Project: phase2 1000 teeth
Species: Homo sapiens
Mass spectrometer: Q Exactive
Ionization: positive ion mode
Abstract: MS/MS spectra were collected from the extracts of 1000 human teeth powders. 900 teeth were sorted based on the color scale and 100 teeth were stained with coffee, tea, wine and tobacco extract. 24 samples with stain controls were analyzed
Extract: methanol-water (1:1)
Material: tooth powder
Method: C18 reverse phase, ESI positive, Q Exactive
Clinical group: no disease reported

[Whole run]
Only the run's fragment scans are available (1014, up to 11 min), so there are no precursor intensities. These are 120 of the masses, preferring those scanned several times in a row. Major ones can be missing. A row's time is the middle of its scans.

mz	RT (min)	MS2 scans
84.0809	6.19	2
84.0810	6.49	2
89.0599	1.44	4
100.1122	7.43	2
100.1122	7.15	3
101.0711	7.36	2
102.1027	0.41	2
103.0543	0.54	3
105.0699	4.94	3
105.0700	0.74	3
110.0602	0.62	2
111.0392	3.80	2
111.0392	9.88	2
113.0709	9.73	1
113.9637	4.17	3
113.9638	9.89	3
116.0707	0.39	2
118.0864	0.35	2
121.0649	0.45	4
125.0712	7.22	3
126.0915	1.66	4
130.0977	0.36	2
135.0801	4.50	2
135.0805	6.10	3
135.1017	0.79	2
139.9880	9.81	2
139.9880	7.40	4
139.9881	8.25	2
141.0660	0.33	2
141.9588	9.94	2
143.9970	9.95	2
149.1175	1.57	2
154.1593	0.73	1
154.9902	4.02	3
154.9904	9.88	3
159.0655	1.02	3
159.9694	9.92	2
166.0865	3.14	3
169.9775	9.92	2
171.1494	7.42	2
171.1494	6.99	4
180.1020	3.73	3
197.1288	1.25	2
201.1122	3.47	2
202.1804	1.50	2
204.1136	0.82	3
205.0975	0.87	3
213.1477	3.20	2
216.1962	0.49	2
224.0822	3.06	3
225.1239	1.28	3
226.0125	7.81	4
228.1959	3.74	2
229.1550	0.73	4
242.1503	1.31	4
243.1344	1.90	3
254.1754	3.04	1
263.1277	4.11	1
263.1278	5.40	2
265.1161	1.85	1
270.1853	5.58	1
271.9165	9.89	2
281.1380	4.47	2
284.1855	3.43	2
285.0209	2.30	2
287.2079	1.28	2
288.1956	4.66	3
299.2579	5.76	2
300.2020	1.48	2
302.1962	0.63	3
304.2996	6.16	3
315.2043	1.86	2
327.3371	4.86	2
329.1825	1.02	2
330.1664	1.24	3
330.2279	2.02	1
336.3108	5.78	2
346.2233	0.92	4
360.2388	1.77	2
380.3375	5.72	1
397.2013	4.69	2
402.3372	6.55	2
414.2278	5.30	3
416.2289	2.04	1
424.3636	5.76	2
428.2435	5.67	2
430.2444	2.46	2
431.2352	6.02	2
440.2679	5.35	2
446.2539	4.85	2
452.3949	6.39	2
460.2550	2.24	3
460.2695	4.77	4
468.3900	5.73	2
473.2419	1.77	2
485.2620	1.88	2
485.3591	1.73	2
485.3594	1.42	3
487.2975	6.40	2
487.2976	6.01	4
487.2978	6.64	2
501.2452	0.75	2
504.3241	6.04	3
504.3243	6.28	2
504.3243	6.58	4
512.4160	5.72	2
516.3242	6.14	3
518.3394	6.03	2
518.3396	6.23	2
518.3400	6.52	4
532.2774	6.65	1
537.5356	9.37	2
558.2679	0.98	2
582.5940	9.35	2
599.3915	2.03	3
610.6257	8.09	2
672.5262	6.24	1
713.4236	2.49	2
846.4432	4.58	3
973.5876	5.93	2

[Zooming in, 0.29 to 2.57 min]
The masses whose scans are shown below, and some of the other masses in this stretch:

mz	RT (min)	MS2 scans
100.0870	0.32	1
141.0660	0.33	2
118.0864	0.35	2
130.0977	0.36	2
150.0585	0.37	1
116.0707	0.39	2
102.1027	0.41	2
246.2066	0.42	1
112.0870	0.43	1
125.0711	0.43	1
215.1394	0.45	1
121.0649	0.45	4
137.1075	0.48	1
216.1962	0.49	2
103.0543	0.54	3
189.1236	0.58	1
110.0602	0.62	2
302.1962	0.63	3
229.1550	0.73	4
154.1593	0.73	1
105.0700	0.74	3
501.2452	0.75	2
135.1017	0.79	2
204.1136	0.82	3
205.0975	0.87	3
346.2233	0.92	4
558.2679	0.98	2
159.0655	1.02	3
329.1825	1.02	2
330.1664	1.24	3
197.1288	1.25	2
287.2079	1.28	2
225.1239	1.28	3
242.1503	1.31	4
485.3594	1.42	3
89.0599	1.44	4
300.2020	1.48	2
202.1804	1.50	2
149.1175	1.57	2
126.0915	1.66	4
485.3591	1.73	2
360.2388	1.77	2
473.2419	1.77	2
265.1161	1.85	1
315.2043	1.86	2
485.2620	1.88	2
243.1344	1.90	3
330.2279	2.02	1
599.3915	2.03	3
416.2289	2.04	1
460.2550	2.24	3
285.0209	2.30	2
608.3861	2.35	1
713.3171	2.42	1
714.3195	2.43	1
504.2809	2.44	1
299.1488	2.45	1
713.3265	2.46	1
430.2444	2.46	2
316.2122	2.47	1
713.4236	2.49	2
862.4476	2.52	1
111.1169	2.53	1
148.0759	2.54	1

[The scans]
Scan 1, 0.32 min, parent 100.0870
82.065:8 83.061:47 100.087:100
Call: Likely formula C4H9N3 ([M+H]+, ion C4H10N3+). (p = 0.92).
Assigned peaks:
100.087 C4H10N3+ (precursor)
83.061 C4H7N2+ (NH3 lost)

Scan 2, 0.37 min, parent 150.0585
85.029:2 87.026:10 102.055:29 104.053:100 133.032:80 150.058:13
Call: [M+H]+ of C5H11NO2S: Methionine, CSCCC(N)C(=O)O. (p = 0.91). Class: Carboxylic acids and derivatives.
Ranked candidates for C5H11NO2S [M+H]+:
91% Methionine, CSCCC(N)C(=O)O
9% other
Assigned peaks:
150.058 C5H12NO2S+ (precursor)
133.032 C5H9O2S+ (NH3 lost)
104.053 C4H10NS+ (CH2O2 lost)
102.055 C4H8NO2+ (CH4S lost)
87.026 C4H7S+ (CH5NO2 lost)

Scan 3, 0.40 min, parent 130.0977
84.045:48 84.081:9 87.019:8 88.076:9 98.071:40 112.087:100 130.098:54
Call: Ion formula C5H12N3O+; adduct and structure open. (p = 1.00).
Ranked candidates for C5H11N3O [M+H]+:
6% 2-hydroxypyrrolidine-1-carboximidamide, N=C(N)N1CCCC1O
5% 4-guanidinobutanal, N=C(N)NCCCC=O
89% other
Assigned peaks:
130.098 C5H12N3O+ (precursor)
112.087 C5H10N3+ (H2O lost)
98.071 C4H8N3+ (CH4O lost)
88.076 C4H10NO+ (CH2N2 lost)
84.045 C4H6NO+ (CH6N2 lost)

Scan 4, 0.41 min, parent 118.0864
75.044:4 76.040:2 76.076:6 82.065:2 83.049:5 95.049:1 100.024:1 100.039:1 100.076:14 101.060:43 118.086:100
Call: Ion formula C5H12NO2+; adduct and structure open. (p = 1.00).
Assigned peaks:
118.086 C5H12NO2+ (precursor)
101.060 C5H9O2+ (NH3 lost)
100.076 C5H10NO+ (H2O lost)
83.049 C5H7O+ (H2O + NH3 lost)
76.076 C3H10NO+ (C2H2O lost)
76.040 C2H6NO2+ (C3H6 lost)
75.044 C3H7O2+ (C2H5N lost)

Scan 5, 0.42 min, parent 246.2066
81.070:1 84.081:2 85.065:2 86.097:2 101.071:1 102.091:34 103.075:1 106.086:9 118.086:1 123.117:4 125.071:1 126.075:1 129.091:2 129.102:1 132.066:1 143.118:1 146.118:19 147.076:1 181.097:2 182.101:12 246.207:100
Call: Ion formula C13H28NO3+; adduct and structure open. (p = 0.98).
Ranked candidates for C13H27NO3 [M+H]+:
20% CC1(C)CC(O)CC(C)(C)N1CCOCCO (in silico)
7% CC1(C)CC(OCCO)CC(C)(C)N1CCO
73% other
Assigned peaks:
246.207 C13H28NO3+ (precursor)
146.118 C7H16NO2+
129.091 C7H13O2+
123.117 C9H15+
106.086 C4H12NO2+
102.091 C5H12NO+
86.097 C5H12N+
85.065 C5H9O+
84.081 C5H10N+

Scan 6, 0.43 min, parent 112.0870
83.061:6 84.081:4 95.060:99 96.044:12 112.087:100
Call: Ion formula C5H10N3+; adduct and structure open. (p = 1.00). Class: Organonitrogen compounds. Possibly formed in the source.
Assigned peaks:
112.087 C5H10N3+ (precursor)
95.060 C5H7N2+ (NH3 lost)
83.061 C4H7N2+ (CH3N lost)

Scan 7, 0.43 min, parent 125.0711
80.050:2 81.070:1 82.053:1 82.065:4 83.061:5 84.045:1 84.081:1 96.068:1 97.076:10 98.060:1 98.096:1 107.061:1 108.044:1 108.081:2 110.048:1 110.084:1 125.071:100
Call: Likely formula C6H8N2O ([M+H]+, ion C6H9N2O+). (p = 0.94).
Ranked candidates for C6H8N2O [M+H]+:
7% 4,6-dimethyl-1H-pyrimidin-2-one, Cc1cc(C)[nH]c(=O)n1
6% 6-methyl-2-methylidene-1H-pyrimidin-4-one, C=C1NC(=O)C=C(C)N1
87% other
Assigned peaks:
125.071 C6H9N2O+ (precursor)
110.048 C5H6N2O+•
108.044 C6H6NO+ (NH3 lost)
107.061 C6H7N2+ (H2O lost)
98.060 C5H8NO+ (HCN lost)
97.076 C5H9N2+ (CO lost)
84.045 C4H6NO+ (C2H3N lost)
83.061 C4H7N2+ (C2H2O lost)
82.065 C5H8N+ (HNCO lost)
80.050 C5H6N+ (CH3NO lost)

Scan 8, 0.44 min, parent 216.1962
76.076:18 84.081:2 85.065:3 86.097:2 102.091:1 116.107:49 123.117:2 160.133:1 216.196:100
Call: Ion formula C12H26NO2+; adduct and structure open. (p = 1.00).
Assigned peaks:
216.196 C12H26NO2+ (precursor)
123.117 C9H15+
116.107 C6H14NO+
85.065 C5H9O+
84.081 C5H10N+
76.076 C3H10NO+

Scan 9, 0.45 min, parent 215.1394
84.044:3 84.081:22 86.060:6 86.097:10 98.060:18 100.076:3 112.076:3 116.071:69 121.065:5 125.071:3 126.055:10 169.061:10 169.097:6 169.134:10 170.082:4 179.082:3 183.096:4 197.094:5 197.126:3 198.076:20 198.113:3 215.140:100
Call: Likely formula C10H18N2O3 ([M+H]+, ion C10H19N2O3+). (p = 0.96).
Assigned peaks:
215.140 C10H19N2O3+ (precursor)
170.082 C8H12NO3+ (C2H7N lost)
169.134 C9H17N2O+ (CH2O2 lost)
169.097 C8H13N2O2+ (C2H6O lost)
126.055 C6H8NO2+ (C4H11NO lost)
125.071 C6H9N2O+ (C4H10O2 lost)
121.065 C8H9O+
116.071 C5H10NO2+ (C5H9NO lost)
98.060 C5H8NO+
86.097 C5H12N+
86.060 C4H8NO+
84.081 C5H10N+
84.044 C4H6NO+

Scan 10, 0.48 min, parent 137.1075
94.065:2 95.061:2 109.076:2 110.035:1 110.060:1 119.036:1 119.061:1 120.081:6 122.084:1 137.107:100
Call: Ion formula C8H13N2+; adduct and structure open. (p = 1.00).
Assigned peaks:
137.107 C8H13N2+ (precursor)
120.081 C8H10N+ (NH3 lost)
109.076 C6H9N2+ (C2H4 lost)
95.061 C5H7N2+ (C3H6 lost)
94.065 C6H8N+ (C2H5N lost)

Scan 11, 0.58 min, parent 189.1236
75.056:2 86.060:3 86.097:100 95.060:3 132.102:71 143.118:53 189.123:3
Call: Likely formula C8H16N2O3 ([M+H]+, ion C8H17N2O3+). (p = 0.98). Class: Carboxylic acids and derivatives.
Ranked candidates for C8H16N2O3 [M+H]+:
16% Gly-Ile, CCC(C)C(NC(=O)CN)C(=O)O
12% Gly-Leu, CC(C)CC(NC(=O)CN)C(=O)O
72% other
Assigned peaks:
189.123 C8H17N2O3+ (precursor)
143.118 C7H15N2O+ (CH2O2 lost)
132.102 C6H14NO2+ (C2H3NO lost)
86.097 C5H12N+

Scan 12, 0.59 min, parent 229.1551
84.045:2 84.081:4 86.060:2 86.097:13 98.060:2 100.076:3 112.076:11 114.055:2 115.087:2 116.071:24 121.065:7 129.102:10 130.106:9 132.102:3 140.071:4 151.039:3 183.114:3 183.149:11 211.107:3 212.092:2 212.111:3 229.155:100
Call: Likely formula C11H20N2O3 ([M+H]+, ion C11H21N2O3+). (p = 0.94). Class: Carboxylic acids and derivatives.
Ranked candidates for C11H20N2O3 [M+H]+:
5% Leucylproline, CC(C)CC(N)C(=O)N1CCCC1C(=O)O
4% Pro-ile, CCC(C)C(NC(=O)C1CCCN1)C(=O)O
4% H-Ile-Pro-OH, CCC(C)C(N)C(=O)N1CCCC1C(=O)O
87% other
Assigned peaks:
229.155 C11H21N2O3+ (precursor)
183.149 C10H19N2O+ (CH2O2 lost)
183.114 C9H15N2O2+ (C2H6O lost)
140.071 C7H10NO2+ (C4H11NO lost)
132.102 C6H14NO2+ (C5H7NO lost)
129.102 C6H13N2O+
121.065 C8H9O+
116.071 C5H10NO2+
115.087 C5H11N2O+
114.055 C5H8NO2+
112.076 C6H10NO+
100.076 C5H10NO+
98.060 C5H8NO+
86.097 C5H12N+
86.060 C4H8NO+
84.081 C5H10N+
84.045 C4H6NO+

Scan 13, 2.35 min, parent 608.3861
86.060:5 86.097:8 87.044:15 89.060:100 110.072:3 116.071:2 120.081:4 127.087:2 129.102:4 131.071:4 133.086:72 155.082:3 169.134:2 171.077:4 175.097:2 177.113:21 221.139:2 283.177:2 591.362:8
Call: Ion formula C26H58NO14+; adduct and structure open. (p = 0.99). Class: Organooxygen compounds.
Assigned peaks:
591.362 C26H55O14+ (NH3 lost)
177.113 C8H17O4+
133.086 C6H13O3+
89.060 C4H9O2+
87.044 C4H7O2+

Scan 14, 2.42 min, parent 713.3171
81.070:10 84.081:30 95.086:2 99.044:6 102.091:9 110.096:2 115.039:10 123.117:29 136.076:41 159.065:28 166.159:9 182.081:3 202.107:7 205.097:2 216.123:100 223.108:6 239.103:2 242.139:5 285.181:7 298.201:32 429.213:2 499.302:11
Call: Likely formula C34H44N6O11 ([M+H]+, ion C34H45N6O11+). (p = 0.90). Class: Polypeptides.
Ranked candidates for C34H44N6O11 [M+H]+:
14% CC(C)CC(NC(=O)C1CCC(=O)N1)C(=O)NC(CO)C(=O)NC(Cc1ccc(O)cc1)C(=O)NCC(=O)NC(Cc1ccc(O)cc1)C(=O)O (in silico)
4% CCC(C)C(NC(=O)C1CCC(=O)N1)C(=O)NC(CO)C(=O)NC(Cc1ccc(O)cc1)C(=O)NCC(=O)NC(Cc1ccc(O)cc1)C(=O)O (in silico)
82% other
Assigned peaks:
298.201 C16H28NO4+
285.181 C14H25N2O4+
242.139 C12H20NO4+
223.108 C11H15N2O3+
216.123 C10H18NO4+
202.107 C9H16NO4+
166.159 C11H20N+
159.065 C7H11O4+
136.076 C8H10NO+
123.117 C9H15+
115.039 C5H7O3+
102.091 C5H12NO+
99.044 C5H7O2+
84.081 C5H10N+
81.070 C6H9+

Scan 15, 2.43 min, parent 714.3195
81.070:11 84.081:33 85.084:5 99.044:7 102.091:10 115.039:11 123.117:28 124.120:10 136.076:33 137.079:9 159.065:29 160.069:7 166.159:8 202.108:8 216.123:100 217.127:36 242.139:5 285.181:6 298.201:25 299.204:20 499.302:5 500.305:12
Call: Likely formula C34H44N6O11 ([M+H]+, ion C34H45N6O11+). What was isolated is the M+1 isotope of that ion. (p = 0.82)

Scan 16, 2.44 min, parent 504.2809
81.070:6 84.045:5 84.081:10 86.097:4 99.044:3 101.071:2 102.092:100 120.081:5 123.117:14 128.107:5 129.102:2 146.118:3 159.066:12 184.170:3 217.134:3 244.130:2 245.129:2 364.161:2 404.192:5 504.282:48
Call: Ion formula probably C20H38N7O8+. The call may need more than this one scan. (p = 0.56).
Assigned peaks:
504.282 C20H38N7O8+ (precursor)
404.192 C19H26N5O5+
159.066 C7H11O4+
128.107 C7H14NO+
123.117 C9H15+
120.081 C8H10N+
102.092 C5H12NO+
86.097 C5H12N+
84.081 C5H10N+
84.045 C4H6NO+
81.070 C6H9+

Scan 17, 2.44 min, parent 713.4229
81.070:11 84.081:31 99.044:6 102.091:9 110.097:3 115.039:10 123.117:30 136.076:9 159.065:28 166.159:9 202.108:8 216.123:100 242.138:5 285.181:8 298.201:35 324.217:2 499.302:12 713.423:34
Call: Ion formula probably C36H61N2O12+. (p = 0.67).
Assigned peaks:
713.423 C36H61N2O12+ (precursor)
499.302 C25H43N2O8+
298.201 C16H28NO4+
285.181 C14H25N2O4+
242.138 C12H20NO4+
216.123 C10H18NO4+
202.108 C9H16NO4+
166.159 C11H20N+
159.065 C7H11O4+
136.076 C8H10NO+
123.117 C9H15+
115.039 C5H7O3+
102.091 C5H12NO+
99.044 C5H7O2+
84.081 C5H10N+
81.070 C6H9+

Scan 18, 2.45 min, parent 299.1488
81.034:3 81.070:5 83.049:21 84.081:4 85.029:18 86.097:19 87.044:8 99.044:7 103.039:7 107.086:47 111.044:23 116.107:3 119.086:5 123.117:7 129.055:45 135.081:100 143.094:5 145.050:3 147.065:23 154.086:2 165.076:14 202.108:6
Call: Fragments with one fitting formula: 123.117 C9H15+, 119.086 C9H11+, 111.044 C6H7O2+, 107.086 C8H11+, 103.039 C4H7O3+, 87.044 C4H7O2+, 86.097 C5H12N+, 85.029 C4H5O2+, 83.049 C5H7O+. Commonly read as 86.097 (leucine or isoleucine immonium), though other structures fit. Formula: undetermined. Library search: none.

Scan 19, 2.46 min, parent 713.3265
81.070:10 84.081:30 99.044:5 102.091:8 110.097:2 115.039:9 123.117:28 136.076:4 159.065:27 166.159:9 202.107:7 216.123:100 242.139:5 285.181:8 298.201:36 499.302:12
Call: Fragments with one fitting formula: 166.159 C11H20N+, 123.117 C9H15+, 115.039 C5H7O3+, 84.081 C5H10N+, 81.070 C6H9+. Commonly read as 84.081 (lysine or pipecolate immonium), though other structures fit. Formula: undetermined. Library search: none.

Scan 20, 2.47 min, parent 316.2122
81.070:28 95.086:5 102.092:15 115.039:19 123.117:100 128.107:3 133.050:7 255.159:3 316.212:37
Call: Likely formula C16H29NO5 ([M+H]+, ion C16H30NO5+). (p = 0.88).
Ranked candidates for C16H29NO5 [M+H]+:
16% COC(=O)CCC(=O)OC1CC(C)(C)N(CCO)C(C)(C)C1 (in silico)
6% COC(=O)CCC(=O)OCCN1C(C)(C)CC(O)CC1(C)C
78% other
Assigned peaks:
316.212 C16H30NO5+ (precursor)
133.050 C5H9O4+
123.117 C9H15+
115.039 C5H7O3+
102.092 C5H12NO+
95.086 C7H11+
81.070 C6H9+

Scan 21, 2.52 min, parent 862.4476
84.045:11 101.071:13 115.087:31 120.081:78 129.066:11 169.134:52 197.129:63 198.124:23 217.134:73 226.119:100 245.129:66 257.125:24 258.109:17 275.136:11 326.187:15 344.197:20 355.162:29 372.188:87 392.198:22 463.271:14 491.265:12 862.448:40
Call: Likely formula C43H59N9O10 ([M+H]+, ion C43H60N9O10+). (p = 0.94).
Ranked candidates for C43H59N9O10 [M+H]+:
21% CC(C)C(N)C(=O)N1CCCC1C(=O)NC(Cc1ccccc1)C(=O)NC(Cc1ccccc1)C(=O)N1CCCC1C(=O)NC(CCC(N)=O)C(=O)NC(CCC(N)=O)C(=O)O (in silico)
79% other
Assigned peaks:
862.448 C43H60N9O10+ (precursor)
344.197 C19H26N3O3+
326.187 C19H24N3O2+
258.109 C10H16N3O5+
245.129 C14H17N2O2+
226.119 C10H16N3O3+
217.134 C13H17N2O+
198.124 C9H16N3O2+
197.129 C10H17N2O2+
169.134 C9H17N2O+
129.066 C5H9N2O2+
120.081 C8H10N+
115.087 C5H11N2O+
101.071 C4H9N2O+
84.045 C4H6NO+

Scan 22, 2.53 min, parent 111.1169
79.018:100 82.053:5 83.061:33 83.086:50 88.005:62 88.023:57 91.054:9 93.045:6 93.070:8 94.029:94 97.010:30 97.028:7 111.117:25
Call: Ion formula probably C8H15+. Possibly formed in the source.

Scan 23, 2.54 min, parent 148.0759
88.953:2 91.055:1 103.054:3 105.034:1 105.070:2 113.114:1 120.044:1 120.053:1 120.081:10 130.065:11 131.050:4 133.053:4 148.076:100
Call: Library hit: 3-methyl-2-oxindole; C9H9NO; [M+H]+; OC1=Nc2ccccc2C1C. Alternative with the same formula: Cc1c(O)[nH]c2ccccc12. Belongs to Organoheterocyclic compounds > Indoles and derivatives.
Assigned peaks:
148.076 C9H10NO+ (precursor)
133.053 C8H7NO+•
131.050 C9H7O+ (NH3 lost)
130.065 C9H8N+ (H2O lost)
120.081 C8H10N+ (CO lost)
105.034 C7H5O+ (C2H5N lost)
103.054 C8H7+ (CH3NO lost)

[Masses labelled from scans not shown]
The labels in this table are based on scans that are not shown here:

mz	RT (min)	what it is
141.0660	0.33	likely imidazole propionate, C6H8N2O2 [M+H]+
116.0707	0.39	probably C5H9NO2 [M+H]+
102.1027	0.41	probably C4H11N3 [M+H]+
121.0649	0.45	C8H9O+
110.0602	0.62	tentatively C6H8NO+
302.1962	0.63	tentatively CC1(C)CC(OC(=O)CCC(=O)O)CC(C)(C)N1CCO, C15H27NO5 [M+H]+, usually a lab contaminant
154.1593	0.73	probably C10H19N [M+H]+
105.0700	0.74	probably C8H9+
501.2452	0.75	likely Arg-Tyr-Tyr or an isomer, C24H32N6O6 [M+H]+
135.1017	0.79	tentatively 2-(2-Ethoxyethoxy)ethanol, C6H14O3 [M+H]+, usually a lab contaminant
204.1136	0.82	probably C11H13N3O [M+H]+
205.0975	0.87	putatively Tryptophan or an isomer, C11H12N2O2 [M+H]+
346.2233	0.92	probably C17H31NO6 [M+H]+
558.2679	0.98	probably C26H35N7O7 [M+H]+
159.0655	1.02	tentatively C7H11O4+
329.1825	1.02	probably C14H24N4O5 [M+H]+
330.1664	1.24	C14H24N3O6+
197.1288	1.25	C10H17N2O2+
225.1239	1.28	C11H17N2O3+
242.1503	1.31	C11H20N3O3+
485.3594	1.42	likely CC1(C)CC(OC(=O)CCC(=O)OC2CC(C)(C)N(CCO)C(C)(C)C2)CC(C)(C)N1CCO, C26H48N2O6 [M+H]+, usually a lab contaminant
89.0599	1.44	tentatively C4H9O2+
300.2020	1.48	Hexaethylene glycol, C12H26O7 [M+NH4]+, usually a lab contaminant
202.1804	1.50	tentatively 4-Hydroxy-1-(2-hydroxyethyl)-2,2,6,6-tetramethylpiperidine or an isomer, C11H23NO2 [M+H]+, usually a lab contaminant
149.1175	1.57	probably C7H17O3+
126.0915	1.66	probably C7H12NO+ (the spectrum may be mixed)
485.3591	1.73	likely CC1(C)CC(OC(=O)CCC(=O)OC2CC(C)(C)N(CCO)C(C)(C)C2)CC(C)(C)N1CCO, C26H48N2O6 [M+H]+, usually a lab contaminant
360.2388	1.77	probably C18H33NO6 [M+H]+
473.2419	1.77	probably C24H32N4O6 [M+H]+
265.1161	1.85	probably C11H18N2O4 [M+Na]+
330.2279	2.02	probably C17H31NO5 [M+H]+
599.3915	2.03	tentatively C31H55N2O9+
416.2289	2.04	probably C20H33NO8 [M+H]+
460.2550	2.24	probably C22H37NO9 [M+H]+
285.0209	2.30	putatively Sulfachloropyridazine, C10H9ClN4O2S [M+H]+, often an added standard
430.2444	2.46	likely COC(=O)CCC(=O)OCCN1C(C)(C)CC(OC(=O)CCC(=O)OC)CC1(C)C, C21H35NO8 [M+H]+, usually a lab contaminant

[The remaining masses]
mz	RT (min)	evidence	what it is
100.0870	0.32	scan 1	probably C4H9N3 [M+H]+
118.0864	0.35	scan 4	C5H12NO2+
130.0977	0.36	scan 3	C5H12N3O+
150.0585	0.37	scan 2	Methionine, C5H11NO2S [M+H]+
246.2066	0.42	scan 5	C13H28NO3+
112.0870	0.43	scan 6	C5H10N3+
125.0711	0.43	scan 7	probably C6H8N2O [M+H]+
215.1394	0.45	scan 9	probably C10H18N2O3 [M+H]+
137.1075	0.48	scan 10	C8H13N2+
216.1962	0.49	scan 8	C12H26NO2+
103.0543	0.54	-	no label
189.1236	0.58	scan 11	probably C8H16N2O3 [M+H]+
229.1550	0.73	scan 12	probably C11H20N2O3 [M+H]+
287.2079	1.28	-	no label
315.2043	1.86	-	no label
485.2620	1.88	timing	probably [2M+H]+ of the molecule that gives 265.1161 (C11H18N2O4)
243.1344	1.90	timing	probably [M+H]+ of the molecule that gives 265.1161 (C11H18N2O4)
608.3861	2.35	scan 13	C26H58NO14+
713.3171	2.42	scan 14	probably C34H44N6O11 [M+H]+
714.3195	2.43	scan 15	perhaps an isotope peak of C34H45N6O11+
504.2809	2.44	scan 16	tentatively C20H38N7O8+
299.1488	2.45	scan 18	no label
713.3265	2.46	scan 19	no label
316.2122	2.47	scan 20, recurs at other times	probably C16H29NO5 [M+H]+ (perhaps background, or a peak's tail)
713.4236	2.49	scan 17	tentatively C36H61N2O12+
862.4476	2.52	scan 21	probably C43H59N9O10 [M+H]+
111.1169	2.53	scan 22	tentatively C8H15+
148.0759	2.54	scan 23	putatively 3-methyl-2-oxindole or an isomer, C9H9NO [M+H]+

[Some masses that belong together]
- At 1.85 min, 3 masses probably come from one molecule, C11H18N2O4: 265.1161 [M+Na]+, 243.1344 [M+H]+ and 485.2620 [2M+H]+.